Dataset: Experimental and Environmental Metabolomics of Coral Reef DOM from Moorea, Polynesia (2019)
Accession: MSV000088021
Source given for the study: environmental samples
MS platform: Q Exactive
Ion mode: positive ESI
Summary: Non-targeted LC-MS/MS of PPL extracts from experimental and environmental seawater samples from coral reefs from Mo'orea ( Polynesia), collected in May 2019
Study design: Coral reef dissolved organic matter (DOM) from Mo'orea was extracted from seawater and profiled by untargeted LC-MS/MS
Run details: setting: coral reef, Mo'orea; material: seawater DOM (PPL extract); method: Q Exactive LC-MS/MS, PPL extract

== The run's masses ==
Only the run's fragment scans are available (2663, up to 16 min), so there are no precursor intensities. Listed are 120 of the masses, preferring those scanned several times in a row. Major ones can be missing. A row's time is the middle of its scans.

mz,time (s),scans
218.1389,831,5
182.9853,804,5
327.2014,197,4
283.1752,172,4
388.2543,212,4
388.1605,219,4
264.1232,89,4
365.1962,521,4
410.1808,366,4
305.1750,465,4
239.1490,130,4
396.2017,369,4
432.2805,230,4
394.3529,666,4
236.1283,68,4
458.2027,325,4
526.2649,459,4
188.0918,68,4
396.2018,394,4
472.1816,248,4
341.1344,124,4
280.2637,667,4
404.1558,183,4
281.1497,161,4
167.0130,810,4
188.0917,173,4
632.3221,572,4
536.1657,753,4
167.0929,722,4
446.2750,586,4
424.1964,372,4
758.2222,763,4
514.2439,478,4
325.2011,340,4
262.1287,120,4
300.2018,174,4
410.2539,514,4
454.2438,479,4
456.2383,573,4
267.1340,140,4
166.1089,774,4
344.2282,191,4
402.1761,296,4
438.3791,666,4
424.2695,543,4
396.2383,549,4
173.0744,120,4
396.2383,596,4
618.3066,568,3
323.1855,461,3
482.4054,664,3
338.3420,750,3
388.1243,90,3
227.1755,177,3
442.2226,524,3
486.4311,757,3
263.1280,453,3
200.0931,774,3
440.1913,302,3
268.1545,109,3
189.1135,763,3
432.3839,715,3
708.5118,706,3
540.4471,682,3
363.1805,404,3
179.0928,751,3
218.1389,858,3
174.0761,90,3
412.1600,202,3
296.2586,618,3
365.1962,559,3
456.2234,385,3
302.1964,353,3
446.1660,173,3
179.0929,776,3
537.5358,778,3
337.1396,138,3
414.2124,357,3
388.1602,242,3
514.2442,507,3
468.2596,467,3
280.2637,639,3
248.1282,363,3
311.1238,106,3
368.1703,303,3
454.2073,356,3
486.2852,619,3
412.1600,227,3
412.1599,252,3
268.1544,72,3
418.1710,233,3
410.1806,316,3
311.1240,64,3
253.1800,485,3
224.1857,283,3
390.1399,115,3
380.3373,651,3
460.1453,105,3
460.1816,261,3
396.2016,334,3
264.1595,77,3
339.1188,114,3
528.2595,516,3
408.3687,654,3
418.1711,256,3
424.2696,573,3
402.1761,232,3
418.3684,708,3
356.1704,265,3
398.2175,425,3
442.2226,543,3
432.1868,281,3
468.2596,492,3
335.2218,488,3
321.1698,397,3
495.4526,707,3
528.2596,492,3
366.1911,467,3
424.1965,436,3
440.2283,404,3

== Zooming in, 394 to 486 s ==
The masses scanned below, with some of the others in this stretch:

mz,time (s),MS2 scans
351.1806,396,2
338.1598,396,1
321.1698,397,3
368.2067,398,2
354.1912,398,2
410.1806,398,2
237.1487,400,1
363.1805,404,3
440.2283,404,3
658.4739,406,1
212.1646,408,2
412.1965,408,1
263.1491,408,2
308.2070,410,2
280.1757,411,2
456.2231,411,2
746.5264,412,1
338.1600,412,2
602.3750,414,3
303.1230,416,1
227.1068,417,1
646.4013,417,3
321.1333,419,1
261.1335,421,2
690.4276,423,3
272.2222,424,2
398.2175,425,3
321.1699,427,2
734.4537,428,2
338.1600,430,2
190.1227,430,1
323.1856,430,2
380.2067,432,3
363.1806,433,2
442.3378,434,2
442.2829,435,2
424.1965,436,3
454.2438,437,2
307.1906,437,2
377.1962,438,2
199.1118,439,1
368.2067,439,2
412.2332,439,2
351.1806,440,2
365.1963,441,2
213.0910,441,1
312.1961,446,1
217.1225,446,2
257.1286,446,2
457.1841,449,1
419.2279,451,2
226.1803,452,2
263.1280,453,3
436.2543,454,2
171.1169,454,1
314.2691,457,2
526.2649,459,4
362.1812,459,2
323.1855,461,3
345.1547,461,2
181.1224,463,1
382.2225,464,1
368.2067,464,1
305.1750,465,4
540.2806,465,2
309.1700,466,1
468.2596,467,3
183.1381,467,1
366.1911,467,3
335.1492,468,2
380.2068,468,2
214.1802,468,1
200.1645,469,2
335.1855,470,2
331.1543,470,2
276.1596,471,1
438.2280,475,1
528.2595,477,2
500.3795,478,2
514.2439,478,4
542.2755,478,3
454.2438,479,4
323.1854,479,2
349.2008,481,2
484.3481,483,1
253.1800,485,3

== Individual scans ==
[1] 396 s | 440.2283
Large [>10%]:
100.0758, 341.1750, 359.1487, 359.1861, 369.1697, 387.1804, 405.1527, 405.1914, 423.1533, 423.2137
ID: The ion is C22H34NO8+.
Assigned peaks: 341.1750 C21H25O4+; 359.1487 C20H23O6+; 359.1861 C21H27O5+; 369.1697 C22H25O5+; 387.1804 C22H27O6+ (2 H2O + NH3 lost); 405.1914 C22H29O7+ (H2O + NH3 lost)

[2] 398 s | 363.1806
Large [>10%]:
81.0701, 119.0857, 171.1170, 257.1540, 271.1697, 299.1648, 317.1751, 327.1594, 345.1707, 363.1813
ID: The ion is C20H27O6+.
Assigned peaks: 81.0701 C6H9+; 119.0857 C9H11+; 171.1170 C13H15+ (C7H12O6 lost); 257.1540 C17H21O2+ (C3H6O4 lost); 271.1697 C18H23O2+ (C2H4O4 lost); 299.1648 C19H23O3+ (CH2O2 + H2O lost); 317.1751 C19H25O4+ (CH2O2 lost); 327.1594 C20H23O4+ (2 H2O lost); 345.1707 C20H25O5+ (H2O lost); 363.1813 C20H27O6+ (precursor)

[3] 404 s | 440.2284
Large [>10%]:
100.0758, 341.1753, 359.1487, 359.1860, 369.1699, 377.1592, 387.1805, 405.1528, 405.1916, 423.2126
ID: The ion is C22H34NO8+.
Assigned peaks: 341.1753 C21H25O4+; 359.1487 C20H23O6+; 359.1860 C21H27O5+; 369.1699 C22H25O5+; 377.1592 C20H25O7+; 387.1805 C22H27O6+ (2 H2O + NH3 lost); 405.1916 C22H29O7+ (H2O + NH3 lost)

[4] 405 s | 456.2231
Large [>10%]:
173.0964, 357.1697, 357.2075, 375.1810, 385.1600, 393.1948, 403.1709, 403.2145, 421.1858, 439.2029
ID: The ion is C22H34NO9+.
Assigned peaks: 173.0964 C12H13O+; 357.1697 C21H25O5+; 375.1810 C21H27O6+; 421.1858 C22H29O8+ (H2O + NH3 lost)

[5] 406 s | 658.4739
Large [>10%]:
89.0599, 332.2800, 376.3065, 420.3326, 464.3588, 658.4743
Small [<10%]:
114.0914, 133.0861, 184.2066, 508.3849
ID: Best ion formula, uncertain: C32H68NO12+.
Possible structures for C32H67NO12 [M+H]+ (probability): CCCCCCCCN(CCOCCOCCOCCOCCOCCO)CCOCCOCCOCCOCCOCCO (in silico): 0.16; something else: 0.84
Assigned peaks: 89.0599 C4H9O2+; 114.0914 C6H12NO+; 133.0861 C6H13O3+; 184.2066 C12H26N+; 332.2800 C18H38NO4+; 376.3065 C20H42NO5+; 420.3326 C22H46NO6+; 464.3588 C24H50NO7+ (C8H18O5 lost); 508.3849 C26H54NO8+ (C6H14O4 lost); 658.4743 C32H68NO12+ (precursor)

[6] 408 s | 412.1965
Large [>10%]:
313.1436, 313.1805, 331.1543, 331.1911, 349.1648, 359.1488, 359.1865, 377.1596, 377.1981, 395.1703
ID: C20H30NO8+; most likely C20H26O8 as [M+NH4]+. No structure assigned.
Assigned peaks: 313.1436 C19H21O4+; 331.1543 C19H23O5+; 349.1648 C19H25O6+ (CH5NO2 lost); 359.1488 C20H23O6+ (2 H2O + NH3 lost); 377.1596 C20H25O7+ (H2O + NH3 lost); 395.1703 C20H27O8+ (NH3 lost)

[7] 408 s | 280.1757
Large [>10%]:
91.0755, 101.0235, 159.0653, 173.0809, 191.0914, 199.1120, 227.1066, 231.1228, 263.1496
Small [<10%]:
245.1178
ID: C12H26NO6+; most likely C12H22O6 as [M+NH4]+. No structure assigned.
Assigned peaks: 91.0755 C4H11O2+ (C8H15NO4 lost); 101.0235 C4H5O3+; 191.0914 C8H15O5+ (C4H11NO lost); 231.1228 C11H19O5+; 263.1496 C12H23O6+ (NH3 lost)

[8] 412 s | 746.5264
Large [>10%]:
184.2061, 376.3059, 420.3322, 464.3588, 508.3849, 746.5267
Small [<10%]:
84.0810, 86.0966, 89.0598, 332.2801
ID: Low-mass fragments fit 89.0598 C4H9O2+, 86.0966 C5H12N+, 84.0810 C5H10N+. Possible markers: 89.0598 (polyethylene glycol unit), 86.0966 (leucine or isoleucine immonium), 84.0810 (lysine or pipecolate immonium). Ranked ion formulas (unconfirmed): C36H76NO14+ 0.32; C40H78NO7P2+ 0.22.

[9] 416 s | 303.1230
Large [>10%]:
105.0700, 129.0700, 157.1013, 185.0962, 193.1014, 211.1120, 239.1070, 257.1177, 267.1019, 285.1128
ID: The ion is C17H19O5+.
Assigned peaks: 105.0700 C8H9+ (C9H10O5 lost); 129.0700 C10H9+ (C7H10O5 lost); 157.1013 C12H13+ (C5H6O5 lost); 185.0962 C13H13O+ (C4H6O4 lost); 193.1014 C15H13+ (C2H6O5 lost); 211.1120 C15H15O+ (C2H4O4 lost); 239.1070 C16H15O2+ (CH2O2 + H2O lost); 257.1177 C16H17O3+ (CH2O2 lost); 267.1019 C17H15O3+ (2 H2O lost); 285.1128 C17H17O4+ (H2O lost)

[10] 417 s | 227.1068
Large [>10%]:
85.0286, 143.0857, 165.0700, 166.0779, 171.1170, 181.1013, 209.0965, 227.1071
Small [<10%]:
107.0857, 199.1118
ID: The ion is C15H15O2+.
Assigned peaks: 85.0286 C4H5O2+ (C11H10 lost); 107.0857 C8H11+ (C7H4O2 lost); 143.0857 C11H11+ (C4H4O2 lost); 165.0700 C13H9+ (C2H6O2 lost); 166.0779 C13H10+•; 171.1170 C13H15+ (C2O2 lost); 181.1013 C14H13+ (CH2O2 lost); 199.1118 C14H15O+ (CO lost); 209.0965 C15H13O+ (H2O lost); 227.1071 C15H15O2+ (precursor)

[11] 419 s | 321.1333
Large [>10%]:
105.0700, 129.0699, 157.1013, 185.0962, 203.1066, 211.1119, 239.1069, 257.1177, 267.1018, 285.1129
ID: The ion is C17H21O6+.
Assigned peaks: 105.0700 C8H9+; 129.0699 C10H9+ (C7H12O6 lost); 157.1013 C12H13+ (C5H8O6 lost); 185.0962 C13H13O+ (C4H8O5 lost); 203.1066 C13H15O2+ (C4H6O4 lost); 211.1119 C15H15O+ (C2H6O5 lost); 239.1069 C16H15O2+; 257.1177 C16H17O3+ (CH2O2 + H2O lost); 267.1018 C17H15O3+ (3 H2O lost); 285.1129 C17H17O4+ (2 H2O lost)

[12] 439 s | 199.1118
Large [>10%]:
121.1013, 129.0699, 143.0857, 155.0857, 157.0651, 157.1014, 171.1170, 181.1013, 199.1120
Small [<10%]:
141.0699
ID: The ion is C14H15O+.
Assigned peaks: 129.0699 C10H9+ (C4H6O lost); 141.0699 C11H9+ (C3H6O lost); 143.0857 C11H11+ (C3H4O lost); 155.0857 C12H11+ (C2H4O lost); 157.0651 C11H9O+ (C3H6 lost); 157.1014 C12H13+ (C2H2O lost); 171.1170 C13H15+ (CO lost); 181.1013 C14H13+ (H2O lost); 199.1120 C14H15O+ (precursor)

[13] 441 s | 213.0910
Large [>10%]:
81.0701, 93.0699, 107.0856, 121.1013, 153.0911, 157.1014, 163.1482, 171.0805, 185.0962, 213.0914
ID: The ion is C14H13O2+.
Assigned peaks: 81.0701 C6H9+ (C8H4O2 lost); 93.0699 C7H9+ (C7H4O2 lost); 157.1014 C12H13+ (C2O2 lost); 171.0805 C12H11O+ (C2H2O lost); 185.0962 C13H13O+ (CO lost); 213.0914 C14H13O2+ (precursor)

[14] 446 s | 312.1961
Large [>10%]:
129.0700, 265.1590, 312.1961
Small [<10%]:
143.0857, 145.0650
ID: The ion is C20H26NO2+.
Assigned peaks: 129.0700 C10H9+ (C10H17NO2 lost); 143.0857 C11H11+ (C9H15NO2 lost); 145.0650 C10H9O+ (C10H17NO lost); 265.1590 C19H21O+ (CH5NO lost); 312.1961 C20H26NO2+ (precursor)

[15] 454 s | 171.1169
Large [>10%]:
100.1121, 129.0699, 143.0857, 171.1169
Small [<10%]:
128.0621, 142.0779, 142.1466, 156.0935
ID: The ion is C13H15+.
Assigned peaks: 129.0699 C10H9+ (C3H6 lost); 143.0857 C11H11+ (C2H4 lost); 171.1169 C13H15+ (precursor)

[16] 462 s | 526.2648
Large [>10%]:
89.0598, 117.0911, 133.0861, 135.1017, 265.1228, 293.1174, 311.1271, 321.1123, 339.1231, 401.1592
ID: The ion is C26H40NO10+.
Assigned peaks: 89.0598 C4H9O2+; 117.0911 C6H13O2+; 133.0861 C6H13O3+; 135.1017 C6H15O3+; 265.1228 C18H17O2+

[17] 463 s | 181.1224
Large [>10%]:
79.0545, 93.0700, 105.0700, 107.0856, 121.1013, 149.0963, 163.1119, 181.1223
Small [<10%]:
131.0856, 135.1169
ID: The ion is C11H17O2+.
Assigned peaks: 79.0545 C6H7+ (C5H10O2 lost); 93.0700 C7H9+ (C4H8O2 lost); 105.0700 C8H9+ (C3H8O2 lost); 107.0856 C8H11+ (C3H6O2 lost); 121.1013 C9H13+ (C2H4O2 lost); 131.0856 C10H11+; 135.1169 C10H15+ (CH2O2 lost); 149.0963 C10H13O+ (CH4O lost); 163.1119 C11H15O+ (H2O lost); 181.1223 C11H17O2+ (precursor)

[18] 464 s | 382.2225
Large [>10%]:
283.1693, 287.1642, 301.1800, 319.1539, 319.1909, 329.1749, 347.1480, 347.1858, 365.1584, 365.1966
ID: C20H32NO6+; most likely C20H28O6 as [M+NH4]+. No structure assigned.
Assigned peaks: 283.1693 C19H23O2+; 287.1642 C18H23O3+; 301.1800 C19H25O3+; 319.1539 C18H23O5+; 319.1909 C19H27O4+ (CH5NO2 lost); 329.1749 C20H25O4+ (2 H2O + NH3 lost); 347.1858 C20H27O5+ (H2O + NH3 lost); 365.1966 C20H29O6+ (NH3 lost)

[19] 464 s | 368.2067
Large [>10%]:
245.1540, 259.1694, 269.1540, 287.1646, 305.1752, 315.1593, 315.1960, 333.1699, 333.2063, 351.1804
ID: C19H30NO6+; most likely C19H26O6 as [M+NH4]+. No structure assigned.
Assigned peaks: 245.1540 C16H21O2+ (C3H9NO4 lost); 259.1694 C17H23O2+ (C2H7NO4 lost); 269.1540 C18H21O2+; 287.1646 C18H23O3+; 305.1752 C18H25O4+ (CH5NO2 lost); 315.1593 C19H23O4+ (2 H2O + NH3 lost); 333.1699 C19H25O5+ (H2O + NH3 lost); 351.1804 C19H27O6+ (NH3 lost)

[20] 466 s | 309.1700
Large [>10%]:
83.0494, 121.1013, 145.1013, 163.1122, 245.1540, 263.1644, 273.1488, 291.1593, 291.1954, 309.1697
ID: The ion is C17H25O5+.
Assigned peaks: 83.0494 C5H7O+; 121.1013 C9H13+ (C8H12O5 lost); 145.1013 C11H13+ (C6H12O5 lost); 163.1122 C11H15O+ (C6H10O4 lost); 245.1540 C16H21O2+ (CH2O2 + H2O lost); 263.1644 C16H23O3+ (CH2O2 lost); 273.1488 C17H21O3+ (2 H2O lost); 291.1593 C17H23O4+ (H2O lost); 309.1697 C17H25O5+ (precursor)

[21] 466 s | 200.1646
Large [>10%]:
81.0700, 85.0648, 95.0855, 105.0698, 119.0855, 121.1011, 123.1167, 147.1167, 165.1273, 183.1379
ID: The ion is C11H22NO2+.
Assigned peaks: 81.0700 C6H9+ (C5H13NO2 lost); 85.0648 C5H9O+ (C6H13NO lost); 95.0855 C7H11+ (C4H11NO2 lost); 105.0698 C8H9+; 119.0855 C9H11+; 121.1011 C9H13+; 123.1167 C9H15+ (C2H7NO2 lost); 147.1167 C11H15+ (2 H2O + NH3 lost); 165.1273 C11H17O+ (H2O + NH3 lost); 183.1379 C11H19O2+ (NH3 lost)

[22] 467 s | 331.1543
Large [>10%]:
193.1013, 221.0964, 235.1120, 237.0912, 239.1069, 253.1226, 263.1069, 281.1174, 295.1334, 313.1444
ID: The ion is C19H23O5+.
Assigned peaks: 193.1013 C15H13+ (C4H10O5 lost); 221.0964 C16H13O+; 235.1120 C17H15O+; 237.0912 C16H13O2+; 239.1069 C16H15O2+ (C3H8O3 lost); 253.1226 C17H17O2+ (C2H6O3 lost); 263.1069 C18H15O2+; 281.1174 C18H17O3+; 295.1334 C19H19O3+ (2 H2O lost); 313.1444 C19H21O4+ (H2O lost)

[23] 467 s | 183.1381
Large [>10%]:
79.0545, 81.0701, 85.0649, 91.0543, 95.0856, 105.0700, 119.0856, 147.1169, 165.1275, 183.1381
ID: The ion is C11H19O2+.
Assigned peaks: 79.0545 C6H7+ (C5H12O2 lost); 81.0701 C6H9+ (C5H10O2 lost); 85.0649 C5H9O+ (C6H10O lost); 91.0543 C7H7+; 95.0856 C7H11+ (C4H8O2 lost); 105.0700 C8H9+; 119.0856 C9H11+; 147.1169 C11H15+ (2 H2O lost); 165.1275 C11H17O+ (H2O lost); 183.1381 C11H19O2+ (precursor)

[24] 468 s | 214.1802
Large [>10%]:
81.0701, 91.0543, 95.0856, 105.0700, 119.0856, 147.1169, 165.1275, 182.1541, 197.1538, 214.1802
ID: The ion is C12H24NO2+.
Assigned peaks: 81.0701 C6H9+ (C6H15NO2 lost); 91.0543 C7H7+; 95.0856 C7H11+ (C5H13NO2 lost); 105.0700 C8H9+; 119.0856 C9H11+; 147.1169 C11H15+; 165.1275 C11H17O+; 182.1541 C11H20NO+ (CH4O lost); 197.1538 C12H21O2+ (NH3 lost); 214.1802 C12H24NO2+ (precursor)

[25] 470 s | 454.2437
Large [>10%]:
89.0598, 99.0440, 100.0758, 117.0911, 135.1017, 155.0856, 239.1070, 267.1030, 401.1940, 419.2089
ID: The ion is C23H36NO8+.
Assigned peaks: 89.0598 C4H9O2+; 99.0440 C5H7O2+; 117.0911 C6H13O2+; 135.1017 C6H15O3+; 155.0856 C12H11+; 239.1070 C16H15O2+

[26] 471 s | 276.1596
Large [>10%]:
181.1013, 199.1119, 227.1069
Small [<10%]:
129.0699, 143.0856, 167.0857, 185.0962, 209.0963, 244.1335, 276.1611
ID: The ion is C16H22NO3+.
Assigned peaks: 129.0699 C10H9+ (C6H13NO3 lost); 143.0856 C11H11+ (C5H11NO3 lost); 167.0857 C13H11+; 181.1013 C14H13+; 185.0962 C13H13O+ (C3H9NO2 lost); 199.1119 C14H15O+ (C2H7NO2 lost); 209.0963 C15H13O+; 227.1069 C15H15O2+; 244.1335 C15H18NO2+ (CH4O lost); 276.1611 C16H22NO3+ (precursor)

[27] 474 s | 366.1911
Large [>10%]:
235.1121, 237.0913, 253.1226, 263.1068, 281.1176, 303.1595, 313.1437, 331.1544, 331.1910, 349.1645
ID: C19H28NO6+; most likely C19H24O6 as [M+NH4]+. No structure assigned.
Assigned peaks: 235.1121 C17H15O+; 237.0913 C16H13O2+; 253.1226 C17H17O2+; 263.1068 C18H15O2+; 281.1176 C18H17O3+; 303.1595 C18H23O4+ (CH5NO2 lost); 313.1437 C19H21O4+ (2 H2O + NH3 lost); 331.1544 C19H23O5+ (H2O + NH3 lost); 349.1645 C19H25O6+ (NH3 lost)

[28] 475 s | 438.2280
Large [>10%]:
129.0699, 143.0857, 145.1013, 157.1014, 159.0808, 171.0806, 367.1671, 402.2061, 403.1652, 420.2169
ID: The ion is C26H32NO5+.
Assigned peaks: 129.0699 C10H9+; 143.0857 C11H11+; 145.1013 C11H13+; 157.1014 C12H13+; 159.0808 C11H11O+; 171.0806 C12H11O+; 402.2061 C26H28NO3+ (2 H2O lost); 420.2169 C26H30NO4+ (H2O lost)

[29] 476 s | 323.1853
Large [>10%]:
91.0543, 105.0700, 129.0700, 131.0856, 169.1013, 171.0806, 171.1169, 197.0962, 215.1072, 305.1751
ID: The ion is C18H27O5+.
Assigned peaks: 91.0543 C7H7+; 105.0700 C8H9+; 129.0700 C10H9+ (C8H18O5 lost); 131.0856 C10H11+ (C8H16O5 lost); 169.1013 C13H13+; 171.0806 C12H11O+; 171.1169 C13H15+ (C5H12O5 lost); 305.1751 C18H25O4+ (H2O lost)

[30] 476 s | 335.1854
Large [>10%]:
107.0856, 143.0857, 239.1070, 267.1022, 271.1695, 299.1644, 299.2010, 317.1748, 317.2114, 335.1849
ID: The ion is C19H27O5+.
Assigned peaks: 107.0856 C8H11+; 143.0857 C11H11+ (C8H16O5 lost); 239.1070 C16H15O2+; 271.1695 C18H23O2+ (CH2O2 + H2O lost); 299.1644 C19H23O3+ (2 H2O lost); 317.1748 C19H25O4+ (H2O lost); 335.1849 C19H27O5+ (precursor)

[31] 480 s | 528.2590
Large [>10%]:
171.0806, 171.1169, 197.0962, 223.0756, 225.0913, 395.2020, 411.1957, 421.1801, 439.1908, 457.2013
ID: C29H38NO8+; most likely C29H34O8 as [M+NH4]+. No structure assigned.
Assigned peaks: 171.0806 C12H11O+; 171.1169 C13H15+; 197.0962 C14H13O+; 223.0756 C15H11O2+; 225.0913 C15H13O2+; 395.2020 C28H27O2+; 411.1957 C28H27O3+; 439.1908 C29H27O4+; 457.2013 C29H29O5+

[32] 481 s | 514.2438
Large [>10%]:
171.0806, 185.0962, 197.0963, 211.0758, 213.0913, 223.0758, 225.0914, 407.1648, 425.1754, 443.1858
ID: C28H36NO8+; most likely C28H32O8 as [M+NH4]+. No structure assigned.
Assigned peaks: 171.0806 C12H11O+; 185.0962 C13H13O+; 197.0963 C14H13O+; 211.0758 C14H11O2+; 213.0913 C14H13O2+; 223.0758 C15H11O2+; 225.0914 C15H13O2+; 425.1754 C28H25O4+; 443.1858 C28H27O5+

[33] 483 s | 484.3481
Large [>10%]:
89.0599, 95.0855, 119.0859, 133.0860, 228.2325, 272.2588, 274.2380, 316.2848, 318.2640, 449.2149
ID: Best ion formula, uncertain: C23H50NO9+.
Assigned peaks: 89.0599 C4H9O2+; 95.0855 C7H11+; 119.0859 C9H11+; 133.0860 C6H13O3+; 228.2325 C14H30NO+; 272.2588 C16H34NO2+; 274.2380 C15H32NO3+; 316.2848 C18H38NO3+ (C5H12O6 lost); 318.2640 C17H36NO4+ (C6H14O5 lost)

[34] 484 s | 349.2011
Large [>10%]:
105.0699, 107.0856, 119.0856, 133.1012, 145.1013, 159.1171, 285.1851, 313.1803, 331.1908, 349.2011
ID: C20H29O5+; most likely C20H28O5 as [M+H]+. No structure assigned.
Assigned peaks: 105.0699 C8H9+; 107.0856 C8H11+; 119.0856 C9H11+; 133.1012 C10H13+; 145.1013 C11H13+; 159.1171 C12H15+ (C8H14O5 lost); 285.1851 C19H25O2+ (CH2O2 + H2O lost); 313.1803 C20H25O3+ (2 H2O lost); 331.1908 C20H27O4+ (H2O lost); 349.2011 C20H29O5+ (precursor)

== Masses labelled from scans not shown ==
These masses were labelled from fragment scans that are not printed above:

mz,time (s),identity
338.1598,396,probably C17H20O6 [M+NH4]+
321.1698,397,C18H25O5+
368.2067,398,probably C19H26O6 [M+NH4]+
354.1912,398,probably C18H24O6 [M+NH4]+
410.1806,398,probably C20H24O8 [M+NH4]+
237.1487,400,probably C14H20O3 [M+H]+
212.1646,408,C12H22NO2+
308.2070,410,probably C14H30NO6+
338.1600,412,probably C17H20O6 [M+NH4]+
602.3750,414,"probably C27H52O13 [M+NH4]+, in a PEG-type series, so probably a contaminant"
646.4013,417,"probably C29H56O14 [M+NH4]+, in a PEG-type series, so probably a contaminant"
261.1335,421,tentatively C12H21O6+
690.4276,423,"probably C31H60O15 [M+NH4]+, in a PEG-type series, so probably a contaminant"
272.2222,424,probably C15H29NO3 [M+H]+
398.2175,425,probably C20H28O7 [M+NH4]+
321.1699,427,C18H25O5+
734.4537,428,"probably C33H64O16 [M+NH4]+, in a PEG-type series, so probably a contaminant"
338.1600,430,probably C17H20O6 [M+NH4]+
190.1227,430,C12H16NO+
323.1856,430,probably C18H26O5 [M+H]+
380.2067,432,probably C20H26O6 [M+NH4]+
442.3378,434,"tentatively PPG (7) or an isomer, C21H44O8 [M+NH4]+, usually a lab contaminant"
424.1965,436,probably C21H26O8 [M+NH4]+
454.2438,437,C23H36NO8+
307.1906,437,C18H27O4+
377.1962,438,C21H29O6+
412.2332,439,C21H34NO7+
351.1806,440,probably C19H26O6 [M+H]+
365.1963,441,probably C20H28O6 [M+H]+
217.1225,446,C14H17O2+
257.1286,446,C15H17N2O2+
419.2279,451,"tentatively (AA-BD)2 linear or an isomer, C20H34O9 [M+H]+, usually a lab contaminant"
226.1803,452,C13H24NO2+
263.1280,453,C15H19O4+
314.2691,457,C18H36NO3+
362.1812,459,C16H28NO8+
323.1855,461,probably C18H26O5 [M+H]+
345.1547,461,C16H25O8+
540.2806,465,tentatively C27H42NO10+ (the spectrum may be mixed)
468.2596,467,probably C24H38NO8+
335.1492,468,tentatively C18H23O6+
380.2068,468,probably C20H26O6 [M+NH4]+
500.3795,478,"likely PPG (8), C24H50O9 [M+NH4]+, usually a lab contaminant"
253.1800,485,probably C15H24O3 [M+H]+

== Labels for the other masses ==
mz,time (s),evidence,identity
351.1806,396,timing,probably [M+H]+ of the molecule that gives 368.2067 (C19H26O6)
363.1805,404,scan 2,C20H27O6+
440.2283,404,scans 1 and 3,C22H34NO8+
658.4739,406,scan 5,tentatively C32H68NO12+
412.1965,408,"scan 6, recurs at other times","probably C20H26O8 [M+NH4]+ (perhaps background, or a peak's tail)"
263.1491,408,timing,probably [M+H]+ of the molecule that gives 280.1757 (C12H22O6)
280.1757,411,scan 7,probably C12H22O6 [M+NH4]+
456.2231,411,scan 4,C22H34NO9+
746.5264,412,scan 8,not assigned
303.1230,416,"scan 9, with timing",probably [M+H-H2O]+ of the molecule that gives 338.1600 (C17H20O6)
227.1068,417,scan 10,C15H15O2+
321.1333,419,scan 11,C17H21O6+
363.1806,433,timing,probably [M+H]+ of the molecule that gives 380.2067 (C20H26O6)
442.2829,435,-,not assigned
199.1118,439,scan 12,C14H15O+
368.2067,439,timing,probably [M+NH4]+ of the molecule that gives 351.1806 (C19H26O6)
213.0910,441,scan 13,C14H13O2+
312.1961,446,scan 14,C20H26NO2+
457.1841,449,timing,"probably [M+K]+ of the molecule that gives 419.2279 (tentatively (AA-BD)2 linear or an isomer), usually a lab contaminant"
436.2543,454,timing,"probably [M+NH4]+ of the molecule that gives 419.2279 (tentatively (AA-BD)2 linear or an isomer), usually a lab contaminant"
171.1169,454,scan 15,C13H15+
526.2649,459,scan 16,C26H40NO10+
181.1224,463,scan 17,C11H17O2+
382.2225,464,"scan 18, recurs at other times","probably C20H28O6 [M+NH4]+ (perhaps background, or a peak's tail)"
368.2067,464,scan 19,probably C19H26O6 [M+NH4]+
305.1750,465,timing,probably [M+H-H2O]+ of the molecule that gives 323.1855 (C18H26O5)
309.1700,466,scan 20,C17H25O5+
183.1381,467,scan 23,C11H19O2+
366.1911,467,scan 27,probably C19H24O6 [M+NH4]+
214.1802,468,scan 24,C12H24NO2+
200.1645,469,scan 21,C11H22NO2+
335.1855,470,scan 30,C19H27O5+
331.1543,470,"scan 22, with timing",probably [M+H-H2O]+ of the molecule that gives 366.1911 (C19H24O6)
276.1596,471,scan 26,C16H22NO3+
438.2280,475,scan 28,C26H32NO5+
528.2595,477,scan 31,probably C29H34O8 [M+NH4]+
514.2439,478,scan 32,probably C28H32O8 [M+NH4]+
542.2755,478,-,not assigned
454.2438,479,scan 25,C23H36NO8+
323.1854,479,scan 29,C18H27O5+
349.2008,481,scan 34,probably C20H28O5 [M+H]+
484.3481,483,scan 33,tentatively C23H50NO9+

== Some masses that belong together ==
- At 398 s, 2 masses probably come from one molecule, C19H26O6: 368.2067 [M+NH4]+ and 351.1806 [M+H]+.
- At 411 s, 2 masses probably come from one molecule, C12H22O6: 280.1757 [M+NH4]+ and 263.1491 [M+H]+.
- At 412 s, 2 masses probably come from one molecule, C17H20O6: 338.1600 [M+NH4]+ and 303.1230 [M+H-H2O]+.
- At 432 s, 2 masses probably come from one molecule, C20H26O6: 380.2067 [M+NH4]+ and 363.1806 [M+H]+.
- At 440 s, 2 masses probably come from one molecule, C19H26O6: 351.1806 [M+H]+ and 368.2067 [M+NH4]+.
- At 451 s, 3 masses probably come from one molecule, tentatively (AA-BD)2 linear or an isomer (C20H34O9), usually a lab contaminant: 419.2279 [M+H]+, 436.2543 [M+NH4]+ and 457.1841 [M+K]+.
- At 461 s, 2 masses probably come from one molecule, C18H26O5: 323.1855 [M+H]+ and 305.1750 [M+H-H2O]+.
- At 467 s, 2 masses probably come from one molecule, C19H24O6: 366.1911 [M+NH4]+ and 331.1543 [M+H-H2O]+.